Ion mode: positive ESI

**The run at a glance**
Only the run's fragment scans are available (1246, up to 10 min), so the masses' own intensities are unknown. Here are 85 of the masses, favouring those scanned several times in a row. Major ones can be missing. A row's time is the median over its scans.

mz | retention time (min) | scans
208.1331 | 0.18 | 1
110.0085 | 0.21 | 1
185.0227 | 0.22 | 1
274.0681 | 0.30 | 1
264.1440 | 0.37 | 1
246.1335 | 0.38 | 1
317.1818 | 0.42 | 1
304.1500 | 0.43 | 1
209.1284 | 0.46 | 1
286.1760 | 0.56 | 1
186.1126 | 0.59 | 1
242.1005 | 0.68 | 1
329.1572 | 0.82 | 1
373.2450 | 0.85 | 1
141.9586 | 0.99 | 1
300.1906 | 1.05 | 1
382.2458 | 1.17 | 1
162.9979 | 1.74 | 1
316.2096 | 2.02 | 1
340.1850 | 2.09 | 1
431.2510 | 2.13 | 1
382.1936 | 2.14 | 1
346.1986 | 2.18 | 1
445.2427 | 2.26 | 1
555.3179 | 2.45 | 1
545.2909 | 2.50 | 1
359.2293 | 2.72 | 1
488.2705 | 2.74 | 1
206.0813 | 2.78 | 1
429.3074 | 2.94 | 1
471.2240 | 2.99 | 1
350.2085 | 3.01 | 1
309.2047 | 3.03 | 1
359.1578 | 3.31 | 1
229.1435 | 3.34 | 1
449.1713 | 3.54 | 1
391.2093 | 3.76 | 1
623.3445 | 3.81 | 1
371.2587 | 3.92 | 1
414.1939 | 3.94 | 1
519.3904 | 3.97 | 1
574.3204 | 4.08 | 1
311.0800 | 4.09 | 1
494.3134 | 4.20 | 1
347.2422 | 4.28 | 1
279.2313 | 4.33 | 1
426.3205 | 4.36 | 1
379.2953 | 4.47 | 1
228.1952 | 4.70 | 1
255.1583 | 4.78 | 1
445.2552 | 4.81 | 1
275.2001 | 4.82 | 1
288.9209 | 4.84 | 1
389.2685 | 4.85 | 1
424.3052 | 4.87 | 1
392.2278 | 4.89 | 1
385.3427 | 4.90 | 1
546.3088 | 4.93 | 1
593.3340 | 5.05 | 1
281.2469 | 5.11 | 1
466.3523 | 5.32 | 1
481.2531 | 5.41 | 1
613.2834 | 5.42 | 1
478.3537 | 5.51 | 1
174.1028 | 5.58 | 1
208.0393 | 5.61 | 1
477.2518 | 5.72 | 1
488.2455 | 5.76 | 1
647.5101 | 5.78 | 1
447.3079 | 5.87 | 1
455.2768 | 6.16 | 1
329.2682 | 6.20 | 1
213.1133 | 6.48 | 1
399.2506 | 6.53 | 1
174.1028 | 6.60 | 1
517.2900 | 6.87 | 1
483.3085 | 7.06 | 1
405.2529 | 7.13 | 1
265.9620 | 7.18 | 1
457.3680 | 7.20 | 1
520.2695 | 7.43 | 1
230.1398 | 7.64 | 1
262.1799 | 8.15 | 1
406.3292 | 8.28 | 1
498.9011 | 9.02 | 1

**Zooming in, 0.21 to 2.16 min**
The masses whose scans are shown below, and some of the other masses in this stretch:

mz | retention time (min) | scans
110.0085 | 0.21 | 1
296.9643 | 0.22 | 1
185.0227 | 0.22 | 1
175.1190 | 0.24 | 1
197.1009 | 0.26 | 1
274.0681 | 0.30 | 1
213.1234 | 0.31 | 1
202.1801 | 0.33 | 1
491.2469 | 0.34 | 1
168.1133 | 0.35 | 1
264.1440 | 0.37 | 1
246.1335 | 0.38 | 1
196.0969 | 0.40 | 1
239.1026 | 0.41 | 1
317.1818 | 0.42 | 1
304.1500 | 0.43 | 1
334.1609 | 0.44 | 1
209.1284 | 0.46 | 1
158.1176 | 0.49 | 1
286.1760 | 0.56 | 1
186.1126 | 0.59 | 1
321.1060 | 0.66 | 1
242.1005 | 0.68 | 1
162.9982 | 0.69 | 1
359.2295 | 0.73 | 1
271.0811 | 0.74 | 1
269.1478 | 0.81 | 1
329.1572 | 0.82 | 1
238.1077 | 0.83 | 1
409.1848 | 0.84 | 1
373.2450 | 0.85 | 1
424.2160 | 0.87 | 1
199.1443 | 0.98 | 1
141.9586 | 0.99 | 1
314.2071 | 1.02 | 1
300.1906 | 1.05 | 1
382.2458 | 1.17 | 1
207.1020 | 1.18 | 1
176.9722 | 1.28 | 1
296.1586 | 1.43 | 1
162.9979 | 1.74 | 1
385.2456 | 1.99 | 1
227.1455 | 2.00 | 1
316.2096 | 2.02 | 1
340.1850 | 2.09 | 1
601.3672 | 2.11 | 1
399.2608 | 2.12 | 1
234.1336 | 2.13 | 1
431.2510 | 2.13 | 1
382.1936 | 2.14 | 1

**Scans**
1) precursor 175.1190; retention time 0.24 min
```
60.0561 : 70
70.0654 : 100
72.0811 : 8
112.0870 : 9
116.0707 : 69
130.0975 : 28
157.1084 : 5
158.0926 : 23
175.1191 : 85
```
Level 2: Arginine | C6H14N4O2 | [M+H]+ | N=C(N)NCCCC(N)C(=O)O. Belongs to Organic acids and derivatives / Carboxylic acids and derivatives.
Assigned peaks:
70.0654 = C4H8N+
72.0811 = C4H10N+
112.0870 = C5H10N3+ (CH5NO2 lost)
116.0707 = C5H10NO2+ (CH5N3 lost)
130.0975 = C5H12N3O+ (CH3NO lost)
157.1084 = C6H13N4O+ (H2O lost)
158.0926 = C6H12N3O2+ (NH3 lost)
175.1191 = C6H15N4O2+ precursor

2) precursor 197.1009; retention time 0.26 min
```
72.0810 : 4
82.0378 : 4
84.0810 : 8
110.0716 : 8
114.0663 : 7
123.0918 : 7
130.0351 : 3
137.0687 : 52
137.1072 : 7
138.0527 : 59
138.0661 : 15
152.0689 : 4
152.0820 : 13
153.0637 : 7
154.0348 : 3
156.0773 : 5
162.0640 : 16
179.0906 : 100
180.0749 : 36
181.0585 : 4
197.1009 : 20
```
Comes out with scan 1, and together they fit one molecule, C6H14N4O2, as [M+H]+ there and [M+Na]+ here. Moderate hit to Arginine, N=C(N)NCCCC(N)C(=O)O; C6H14N4O2 as [M+Na]+. The formula is firmer than the structure. Belongs to Organic acids and derivatives > Carboxylic acids and derivatives.
Assigned peaks:
110.0716 = C5H8N3+
137.0687 = C5H10N2NaO+ (CH4N2O lost)
138.0527 = C5H9NNaO2+ (CH5N3 lost)
156.0773 = C6H10N3O2+
179.0906 = C6H12N4NaO+ (H2O lost)
180.0749 = C6H11N3NaO2+ (NH3 lost)
197.1009 = C6H14N4NaO2+ precursor

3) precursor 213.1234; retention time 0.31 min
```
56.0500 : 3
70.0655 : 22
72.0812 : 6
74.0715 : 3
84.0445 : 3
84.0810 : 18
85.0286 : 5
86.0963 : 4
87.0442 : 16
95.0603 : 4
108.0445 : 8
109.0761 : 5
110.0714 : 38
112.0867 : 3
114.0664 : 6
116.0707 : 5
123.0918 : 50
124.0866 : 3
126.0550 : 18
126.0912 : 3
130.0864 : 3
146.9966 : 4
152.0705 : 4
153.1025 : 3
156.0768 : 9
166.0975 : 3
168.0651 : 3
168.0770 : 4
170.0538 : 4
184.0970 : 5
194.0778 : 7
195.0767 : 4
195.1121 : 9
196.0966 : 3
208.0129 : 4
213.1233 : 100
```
Ion formula C10H17N2O3+; adduct and structure open.
Candidates for C10H16N2O3 [M+H]+, with the chance of each:
Pro-Pro, O=C(O)C1CCCN1C(=O)C1CCCN1: 23%
something else: 77%
Assigned peaks:
56.0500 = C3H6N+
70.0655 = C4H8N+
72.0812 = C4H10N+
84.0445 = C4H6NO+
84.0810 = C5H10N+
85.0286 = C4H5O2+
86.0963 = C5H12N+
87.0442 = C4H7O2+
95.0603 = C5H7N2+
108.0445 = C6H6NO+
109.0761 = C6H9N2+
116.0707 = C5H10NO2+ (C5H7NO lost)
123.0918 = C7H11N2+ (C3H6O3 lost)
126.0550 = C6H8NO2+ (C4H9NO lost)
126.0912 = C7H12NO+ (C3H5NO2 lost)
130.0864 = C6H12NO2+ (C4H5NO lost)
152.0705 = C8H10NO2+ (C2H7NO lost)
153.1025 = C8H13N2O+ (C2H4O2 lost)
168.0651 = C8H10NO3+ (C2H7N lost)
184.0970 = C9H14NO3+ (CH3N lost)
195.1121 = C10H15N2O2+ (H2O lost)
196.0966 = C10H14NO3+ (NH3 lost)
213.1233 = C10H17N2O3+ precursor

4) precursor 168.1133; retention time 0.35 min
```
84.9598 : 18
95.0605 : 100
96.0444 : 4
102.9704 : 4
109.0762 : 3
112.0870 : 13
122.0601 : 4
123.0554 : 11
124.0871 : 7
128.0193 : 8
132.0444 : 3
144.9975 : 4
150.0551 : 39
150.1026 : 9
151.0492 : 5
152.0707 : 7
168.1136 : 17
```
Ion formula probably C8H14N3O+. The call may need more than this one scan.
Assigned peaks:
95.0605 = C5H7N2+ (C3H7NO lost)
96.0444 = C5H6NO+ (C3H8N2 lost)
112.0870 = C5H10N3+ (C3H4O lost)
123.0554 = C6H7N2O+ (C2H7N lost)
124.0871 = C6H10N3+ (C2H4O lost)
150.1026 = C8H12N3+ (H2O lost)
168.1136 = C8H14N3O+ precursor

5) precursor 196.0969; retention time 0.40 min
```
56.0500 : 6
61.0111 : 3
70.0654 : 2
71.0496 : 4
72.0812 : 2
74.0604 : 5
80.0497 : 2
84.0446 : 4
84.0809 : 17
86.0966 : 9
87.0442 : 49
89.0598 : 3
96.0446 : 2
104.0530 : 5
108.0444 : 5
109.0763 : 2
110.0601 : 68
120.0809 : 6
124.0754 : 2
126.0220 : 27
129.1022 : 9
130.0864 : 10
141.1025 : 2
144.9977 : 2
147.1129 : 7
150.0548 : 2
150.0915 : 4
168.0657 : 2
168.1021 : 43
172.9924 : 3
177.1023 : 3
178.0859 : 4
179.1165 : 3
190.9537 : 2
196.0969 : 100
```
Likely formula C10H13NO3 ([M+H]+, ion C10H14NO3+).
Assigned peaks:
56.0500 = C3H6N+
71.0496 = C4H7O+
74.0604 = C3H8NO+
84.0446 = C4H6NO+
84.0809 = C5H10N+
87.0442 = C4H7O2+
89.0598 = C4H9O2+
108.0444 = C6H6NO+ (C4H8O2 lost)
110.0601 = C6H8NO+ (C4H6O2 lost)
120.0809 = C8H10N+ (C2H4O3 lost)
130.0864 = C6H12NO2+ (C4H2O lost)
150.0915 = C9H12NO+ (CH2O2 lost)
168.1021 = C9H14NO2+ (CO lost)
178.0859 = C10H12NO2+ (H2O lost)
196.0969 = C10H14NO3+ precursor

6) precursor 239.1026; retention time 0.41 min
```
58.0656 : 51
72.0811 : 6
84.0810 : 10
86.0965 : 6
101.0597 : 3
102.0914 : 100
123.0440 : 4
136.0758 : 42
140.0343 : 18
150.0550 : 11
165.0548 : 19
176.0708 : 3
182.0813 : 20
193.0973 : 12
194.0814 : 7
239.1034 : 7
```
Likely formula C11H14N2O4 ([M+H]+, ion C11H15N2O4+).
Assigned peaks:
58.0656 = C3H8N+
72.0811 = C4H10N+
84.0810 = C5H10N+
86.0965 = C5H12N+
102.0914 = C5H12NO+
136.0758 = C8H10NO+
140.0343 = C6H6NO3+ (C5H9NO lost)
150.0550 = C8H8NO2+ (C3H7NO2 lost)
165.0548 = C9H9O3+ (C2H6N2O lost)
182.0813 = C9H12NO3+ (C2H3NO lost)
193.0973 = C10H13N2O2+ (CH2O2 lost)
194.0814 = C10H12NO3+ (CH3NO lost)
239.1034 = C11H15N2O4+ precursor

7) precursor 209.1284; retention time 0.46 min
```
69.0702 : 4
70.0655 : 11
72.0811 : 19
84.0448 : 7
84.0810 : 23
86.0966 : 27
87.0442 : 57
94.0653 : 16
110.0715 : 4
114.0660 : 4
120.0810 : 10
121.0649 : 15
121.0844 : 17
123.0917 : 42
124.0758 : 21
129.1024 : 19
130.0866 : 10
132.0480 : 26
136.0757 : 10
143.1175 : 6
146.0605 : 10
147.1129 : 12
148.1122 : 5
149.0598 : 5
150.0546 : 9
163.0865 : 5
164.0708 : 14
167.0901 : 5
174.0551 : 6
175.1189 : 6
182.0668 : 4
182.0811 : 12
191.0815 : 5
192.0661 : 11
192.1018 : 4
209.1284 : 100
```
Ion formula C11H17N2O2+; adduct and structure open.
Assigned peaks:
69.0702 = C5H9+
70.0655 = C4H8N+
72.0811 = C4H10N+
84.0448 = C4H6NO+
84.0810 = C5H10N+
86.0966 = C5H12N+
87.0442 = C4H7O2+
94.0653 = C6H8N+
120.0810 = C8H10N+ (C3H7NO2 lost)
121.0649 = C8H9O+ (C3H8N2O lost)
123.0917 = C7H11N2+ (C4H6O2 lost)
124.0758 = C7H10NO+ (C4H7NO lost)
129.1024 = C6H13N2O+ (C5H4O lost)
130.0866 = C6H12NO2+ (C5H5N lost)
136.0757 = C8H10NO+ (C3H7NO lost)
143.1175 = C7H15N2O+ (C4H2O lost)
146.0605 = C9H8NO+
148.1122 = C10H14N+ (CH3NO2 lost)
149.0598 = C9H9O2+ (C2H8N2 lost)
150.0546 = C8H8NO2+ (C3H9N lost)
163.0865 = C9H11N2O+ (C2H6O lost)
164.0708 = C9H10NO2+ (C2H7N lost)
192.1018 = C11H14NO2+ (NH3 lost)
209.1284 = C11H17N2O2+ precursor

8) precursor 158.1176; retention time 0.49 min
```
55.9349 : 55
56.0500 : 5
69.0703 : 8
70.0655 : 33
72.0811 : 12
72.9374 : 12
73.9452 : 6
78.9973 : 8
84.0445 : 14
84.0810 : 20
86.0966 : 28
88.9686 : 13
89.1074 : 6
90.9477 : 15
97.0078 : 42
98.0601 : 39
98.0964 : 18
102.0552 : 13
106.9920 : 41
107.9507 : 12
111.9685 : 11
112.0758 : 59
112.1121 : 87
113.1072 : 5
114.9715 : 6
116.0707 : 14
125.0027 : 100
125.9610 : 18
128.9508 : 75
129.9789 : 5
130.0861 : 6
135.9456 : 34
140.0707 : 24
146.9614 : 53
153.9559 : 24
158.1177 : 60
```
Ion formula C8H16NO2+; adduct and structure open. Much of the strong signal is not assigned to this ion.

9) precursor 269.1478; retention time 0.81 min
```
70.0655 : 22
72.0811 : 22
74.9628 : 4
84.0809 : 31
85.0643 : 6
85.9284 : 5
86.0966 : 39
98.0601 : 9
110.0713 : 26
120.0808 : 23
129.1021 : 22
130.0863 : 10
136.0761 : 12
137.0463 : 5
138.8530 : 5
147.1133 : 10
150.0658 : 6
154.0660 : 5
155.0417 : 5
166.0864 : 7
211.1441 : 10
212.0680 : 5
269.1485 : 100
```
Ion formula probably C11H22N2NaO4+. Another ion of the same compound would help confirm this.
Assigned peaks:
70.0655 = C4H8N+
72.0811 = C4H10N+
84.0809 = C5H10N+
85.0643 = C5H9O+
86.0966 = C5H12N+
98.0601 = C5H8NO+
120.0808 = C8H10N+
129.1021 = C6H13N2O+
130.0863 = C6H12NO2+
136.0761 = C8H10NO+
137.0463 = C7H7NO2+•
147.1133 = C6H15N2O2+
166.0864 = C9H12NO2+
211.1441 = C11H19N2O2+
269.1485 = C11H22N2NaO4+ precursor

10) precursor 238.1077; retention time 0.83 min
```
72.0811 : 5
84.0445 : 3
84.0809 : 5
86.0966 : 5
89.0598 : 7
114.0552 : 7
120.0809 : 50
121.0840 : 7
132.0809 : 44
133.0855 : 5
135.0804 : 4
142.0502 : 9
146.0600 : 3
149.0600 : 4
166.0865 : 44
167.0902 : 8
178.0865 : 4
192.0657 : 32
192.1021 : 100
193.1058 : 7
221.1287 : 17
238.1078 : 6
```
Tentatively N-lactoyl-phenylalanine, CC(O)C(=O)NC(Cc1ccccc1)C(=O)O or a related isomer (C12H15NO4, [M+H]+). Likely class: Carboxylic acids and derivatives.
Candidates for C12H15NO4 [M+H]+, with the chance of each:
N-lactoyl-phenylalanine, CC(O)C(=O)NC(Cc1ccccc1)C(=O)O: 25%
3-hydroxypropionyl phenylalanine, O=C(CCO)NC(Cc1ccccc1)C(=O)O: 8%
2-[(2-methoxyacetyl)amino]-3-phenylpropanoic acid, COCC(=O)NC(Cc1ccccc1)C(=O)O: 6%
something else: 61%
Assigned peaks:
72.0811 = C4H10N+
84.0809 = C5H10N+
86.0966 = C5H12N+
89.0598 = C4H9O2+
114.0552 = C5H8NO2+
120.0809 = C8H10N+
132.0809 = C9H10N+
142.0502 = C6H8NO3+ (C6H8O lost)
166.0865 = C9H12NO2+ (C3H4O2 lost)
192.0657 = C10H10NO3+ (C2H6O lost)
192.1021 = C11H14NO2+ (CH2O2 lost)
238.1078 = C12H16NO4+ precursor

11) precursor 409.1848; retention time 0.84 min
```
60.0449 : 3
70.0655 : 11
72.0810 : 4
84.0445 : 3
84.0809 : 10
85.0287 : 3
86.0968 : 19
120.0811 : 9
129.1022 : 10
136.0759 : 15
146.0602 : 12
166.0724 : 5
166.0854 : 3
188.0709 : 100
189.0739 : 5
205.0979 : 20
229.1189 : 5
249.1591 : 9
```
Low-mass fragments fit 166.0724 C6H8N5O+, 136.0759 C8H10NO+, 129.1022 C6H13N2O+, 120.0811 C8H10N+, 86.0968 C5H12N+, 84.0809 C5H10N+, 70.0655 C4H8N+. No confident formula. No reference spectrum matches.

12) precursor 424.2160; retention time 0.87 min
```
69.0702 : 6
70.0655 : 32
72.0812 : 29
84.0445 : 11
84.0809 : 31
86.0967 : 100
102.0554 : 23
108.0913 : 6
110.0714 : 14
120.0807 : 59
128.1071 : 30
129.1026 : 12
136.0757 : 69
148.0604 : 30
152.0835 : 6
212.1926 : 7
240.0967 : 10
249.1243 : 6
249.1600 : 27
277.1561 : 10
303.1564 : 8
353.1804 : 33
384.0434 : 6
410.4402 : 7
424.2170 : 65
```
Low-mass fragments fit 148.0604 C5H10NO4+, 136.0757 C8H10NO+, 129.1026 C6H13N2O+, 128.1071 C7H14NO+, 120.0807 C8H10N+, 110.0714 C5H8N3+, 102.0554 C4H8NO2+, 86.0967 C5H12N+, 84.0809 C5H10N+, 84.0445 C4H6NO+, 72.0812 C4H10N+, 70.0655 C4H8N+, 69.0702 C5H9+. No confident formula. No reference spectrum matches.

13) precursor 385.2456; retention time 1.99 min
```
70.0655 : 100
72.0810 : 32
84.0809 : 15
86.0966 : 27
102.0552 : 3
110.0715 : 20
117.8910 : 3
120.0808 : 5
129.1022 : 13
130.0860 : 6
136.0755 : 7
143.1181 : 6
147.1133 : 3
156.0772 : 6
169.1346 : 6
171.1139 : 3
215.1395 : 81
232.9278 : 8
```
Likely formula C18H32N4O5 ([M+H]+, ion C18H33N4O5+).
Candidates for C18H32N4O5 [M+H]+, with the chance of each:
CCC(C)C(NC(=O)CN)C(=O)N1CCCC1C(=O)NC(C(=O)O)C(C)C (in silico): 13%
CC(C)CC(NC(=O)CN)C(=O)N1CCCC1C(=O)NC(C(=O)O)C(C)C (in silico): 5%
something else: 82%
Assigned peaks:
70.0655 = C4H8N+
72.0810 = C4H10N+
84.0809 = C5H10N+
86.0966 = C5H12N+
110.0715 = C5H8N3+
120.0808 = C8H10N+
129.1022 = C6H13N2O+
130.0860 = C6H12NO2+
136.0755 = C8H10NO+
143.1181 = C7H15N2O+
156.0772 = C6H10N3O2+
169.1346 = C9H17N2O+
215.1395 = C10H19N2O3+

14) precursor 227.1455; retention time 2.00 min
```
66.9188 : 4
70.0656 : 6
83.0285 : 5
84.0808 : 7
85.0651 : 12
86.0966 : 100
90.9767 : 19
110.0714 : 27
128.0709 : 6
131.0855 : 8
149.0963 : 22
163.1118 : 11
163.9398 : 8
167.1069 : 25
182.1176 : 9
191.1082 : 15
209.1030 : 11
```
Low-mass fragments fit 85.0651 C5H9O+. No confident formula. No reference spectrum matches.

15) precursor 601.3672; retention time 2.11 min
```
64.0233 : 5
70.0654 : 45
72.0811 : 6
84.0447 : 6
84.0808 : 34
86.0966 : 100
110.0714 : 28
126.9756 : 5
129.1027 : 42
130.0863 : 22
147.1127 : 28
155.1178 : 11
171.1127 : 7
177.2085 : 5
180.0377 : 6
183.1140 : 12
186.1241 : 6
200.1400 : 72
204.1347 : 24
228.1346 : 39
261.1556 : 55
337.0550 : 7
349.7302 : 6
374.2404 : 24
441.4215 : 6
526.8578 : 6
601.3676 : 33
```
Likely formula C26H48N8O8 ([M+H]+, ion C26H49N8O8+). Likely class: Polypeptides.
Assigned peaks:
70.0654 = C4H8N+
72.0811 = C4H10N+
84.0447 = C4H6NO+
84.0808 = C5H10N+
86.0966 = C5H12N+
110.0714 = C5H8N3+
129.1027 = C6H13N2O+
130.0863 = C6H12NO2+
147.1127 = C6H15N2O2+
155.1178 = C8H15N2O+
171.1127 = C8H15N2O2+
186.1241 = C8H16N3O2+
200.1400 = C9H18N3O2+
204.1347 = C8H18N3O3+
228.1346 = C10H18N3O3+
261.1556 = C10H21N4O4+
374.2404 = C16H32N5O5+
601.3676 = C26H49N8O8+ precursor

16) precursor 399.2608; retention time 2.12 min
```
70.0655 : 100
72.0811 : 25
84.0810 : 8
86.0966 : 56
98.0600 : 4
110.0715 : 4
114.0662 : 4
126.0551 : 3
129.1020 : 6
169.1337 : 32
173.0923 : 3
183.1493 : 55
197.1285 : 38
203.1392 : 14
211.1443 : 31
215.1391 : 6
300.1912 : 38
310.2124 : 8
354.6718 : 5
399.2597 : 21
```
Likely formula C19H34N4O5 ([M+H]+, ion C19H35N4O5+). Likely class: Polypeptides.
Assigned peaks:
70.0655 = C4H8N+
72.0811 = C4H10N+
84.0810 = C5H10N+
86.0966 = C5H12N+
110.0715 = C5H8N3+
114.0662 = C4H8N3O+
129.1020 = C6H13N2O+
169.1337 = C9H17N2O+
183.1493 = C10H19N2O+
197.1285 = C10H17N2O2+
203.1392 = C9H19N2O3+
211.1443 = C11H19N2O2+
215.1391 = C10H19N2O3+
300.1912 = C14H26N3O4+ (C5H9NO lost)
310.2124 = C16H28N3O3+ (C3H7NO2 lost)
399.2597 = C19H35N4O5+ precursor

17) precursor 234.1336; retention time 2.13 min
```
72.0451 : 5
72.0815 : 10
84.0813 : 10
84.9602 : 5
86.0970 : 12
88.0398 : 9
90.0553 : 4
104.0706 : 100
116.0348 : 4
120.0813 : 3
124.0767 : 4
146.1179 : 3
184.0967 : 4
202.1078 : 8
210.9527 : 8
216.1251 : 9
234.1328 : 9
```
Likely formula C10H19NO5 ([M+H]+, ion C10H20NO5+). Likely class: Carboxylic acids and derivatives.
Candidates for C10H19NO5 [M+H]+, with the chance of each:
Methyl pantothenate, COC(=O)CCNC(=O)C(O)C(C)(C)CO: 58%
CC(CC(=O)O)NC(=O)C(O)C(C)(C)CO: 6%
something else: 36%
Assigned peaks:
72.0451 = C3H6NO+
72.0815 = C4H10N+
84.0813 = C5H10N+
86.0970 = C5H12N+
88.0398 = C3H6NO2+
104.0706 = C4H10NO2+
184.0967 = C9H14NO3+
202.1078 = C9H16NO4+ (CH4O lost)
234.1328 = C10H20NO5+ precursor

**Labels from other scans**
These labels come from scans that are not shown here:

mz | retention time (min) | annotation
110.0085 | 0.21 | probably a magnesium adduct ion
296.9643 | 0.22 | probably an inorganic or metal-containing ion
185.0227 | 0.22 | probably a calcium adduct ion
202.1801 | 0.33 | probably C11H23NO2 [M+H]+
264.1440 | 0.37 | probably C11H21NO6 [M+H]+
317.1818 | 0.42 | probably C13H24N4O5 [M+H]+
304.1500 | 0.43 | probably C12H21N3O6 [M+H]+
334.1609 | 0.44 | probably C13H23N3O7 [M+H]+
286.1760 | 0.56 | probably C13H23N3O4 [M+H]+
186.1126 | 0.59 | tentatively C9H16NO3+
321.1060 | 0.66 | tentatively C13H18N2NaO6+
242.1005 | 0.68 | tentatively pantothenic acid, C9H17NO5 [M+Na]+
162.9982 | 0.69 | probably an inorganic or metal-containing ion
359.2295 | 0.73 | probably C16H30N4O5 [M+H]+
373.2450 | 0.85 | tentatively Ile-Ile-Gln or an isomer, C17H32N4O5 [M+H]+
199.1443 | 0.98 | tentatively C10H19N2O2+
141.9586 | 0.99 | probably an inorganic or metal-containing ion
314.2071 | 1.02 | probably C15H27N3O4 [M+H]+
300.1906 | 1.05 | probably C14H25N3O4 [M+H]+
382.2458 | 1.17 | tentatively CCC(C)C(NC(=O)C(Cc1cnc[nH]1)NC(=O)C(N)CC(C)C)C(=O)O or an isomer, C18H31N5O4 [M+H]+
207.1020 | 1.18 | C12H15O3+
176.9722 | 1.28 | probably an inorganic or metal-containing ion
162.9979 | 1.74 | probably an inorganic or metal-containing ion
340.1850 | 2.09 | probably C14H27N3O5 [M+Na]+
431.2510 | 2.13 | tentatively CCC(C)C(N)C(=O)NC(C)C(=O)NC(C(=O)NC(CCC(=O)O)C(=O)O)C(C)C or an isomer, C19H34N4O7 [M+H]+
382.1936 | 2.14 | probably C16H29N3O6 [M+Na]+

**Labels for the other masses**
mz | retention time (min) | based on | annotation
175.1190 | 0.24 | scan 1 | putatively Arginine, C6H14N4O2 [M+H]+
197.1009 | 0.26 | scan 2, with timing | probably [M+Na]+ of the molecule that gives 175.1190 (putatively Arginine)
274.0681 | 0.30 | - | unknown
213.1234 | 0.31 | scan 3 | C10H17N2O3+
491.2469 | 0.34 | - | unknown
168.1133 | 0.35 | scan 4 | tentatively C8H14N3O+
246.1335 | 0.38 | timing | probably [M+H-H2O]+ of the molecule that gives 264.1440 (C11H21NO6)
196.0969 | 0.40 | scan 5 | probably C10H13NO3 [M+H]+
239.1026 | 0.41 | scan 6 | probably C11H14N2O4 [M+H]+
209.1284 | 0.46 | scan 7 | C11H17N2O2+
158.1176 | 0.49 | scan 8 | probably C8H16NO2+ (the spectrum may be mixed)
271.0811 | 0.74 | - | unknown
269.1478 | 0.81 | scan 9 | tentatively C11H22N2NaO4+
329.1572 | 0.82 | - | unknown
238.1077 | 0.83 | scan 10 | tentatively N-lactoyl-phenylalanine or an isomer, C12H15NO4 [M+H]+
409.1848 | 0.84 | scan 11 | unknown
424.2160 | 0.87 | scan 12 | unknown
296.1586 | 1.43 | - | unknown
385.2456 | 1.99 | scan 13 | probably C18H32N4O5 [M+H]+
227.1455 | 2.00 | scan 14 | unknown
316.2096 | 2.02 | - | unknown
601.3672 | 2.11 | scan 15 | probably C26H48N8O8 [M+H]+
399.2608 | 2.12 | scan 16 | probably C19H34N4O5 [M+H]+
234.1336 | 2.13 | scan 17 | probably C10H19NO5 [M+H]+

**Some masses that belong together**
- At 0.24 min, 2 masses probably come from one molecule, putatively Arginine (C6H14N4O2): 175.1190 [M+H]+ and 197.1009 [M+Na]+.
- At 0.37 min, 2 masses probably come from one molecule, C11H21NO6: 264.1440 [M+H]+ and 246.1335 [M+H-H2O]+.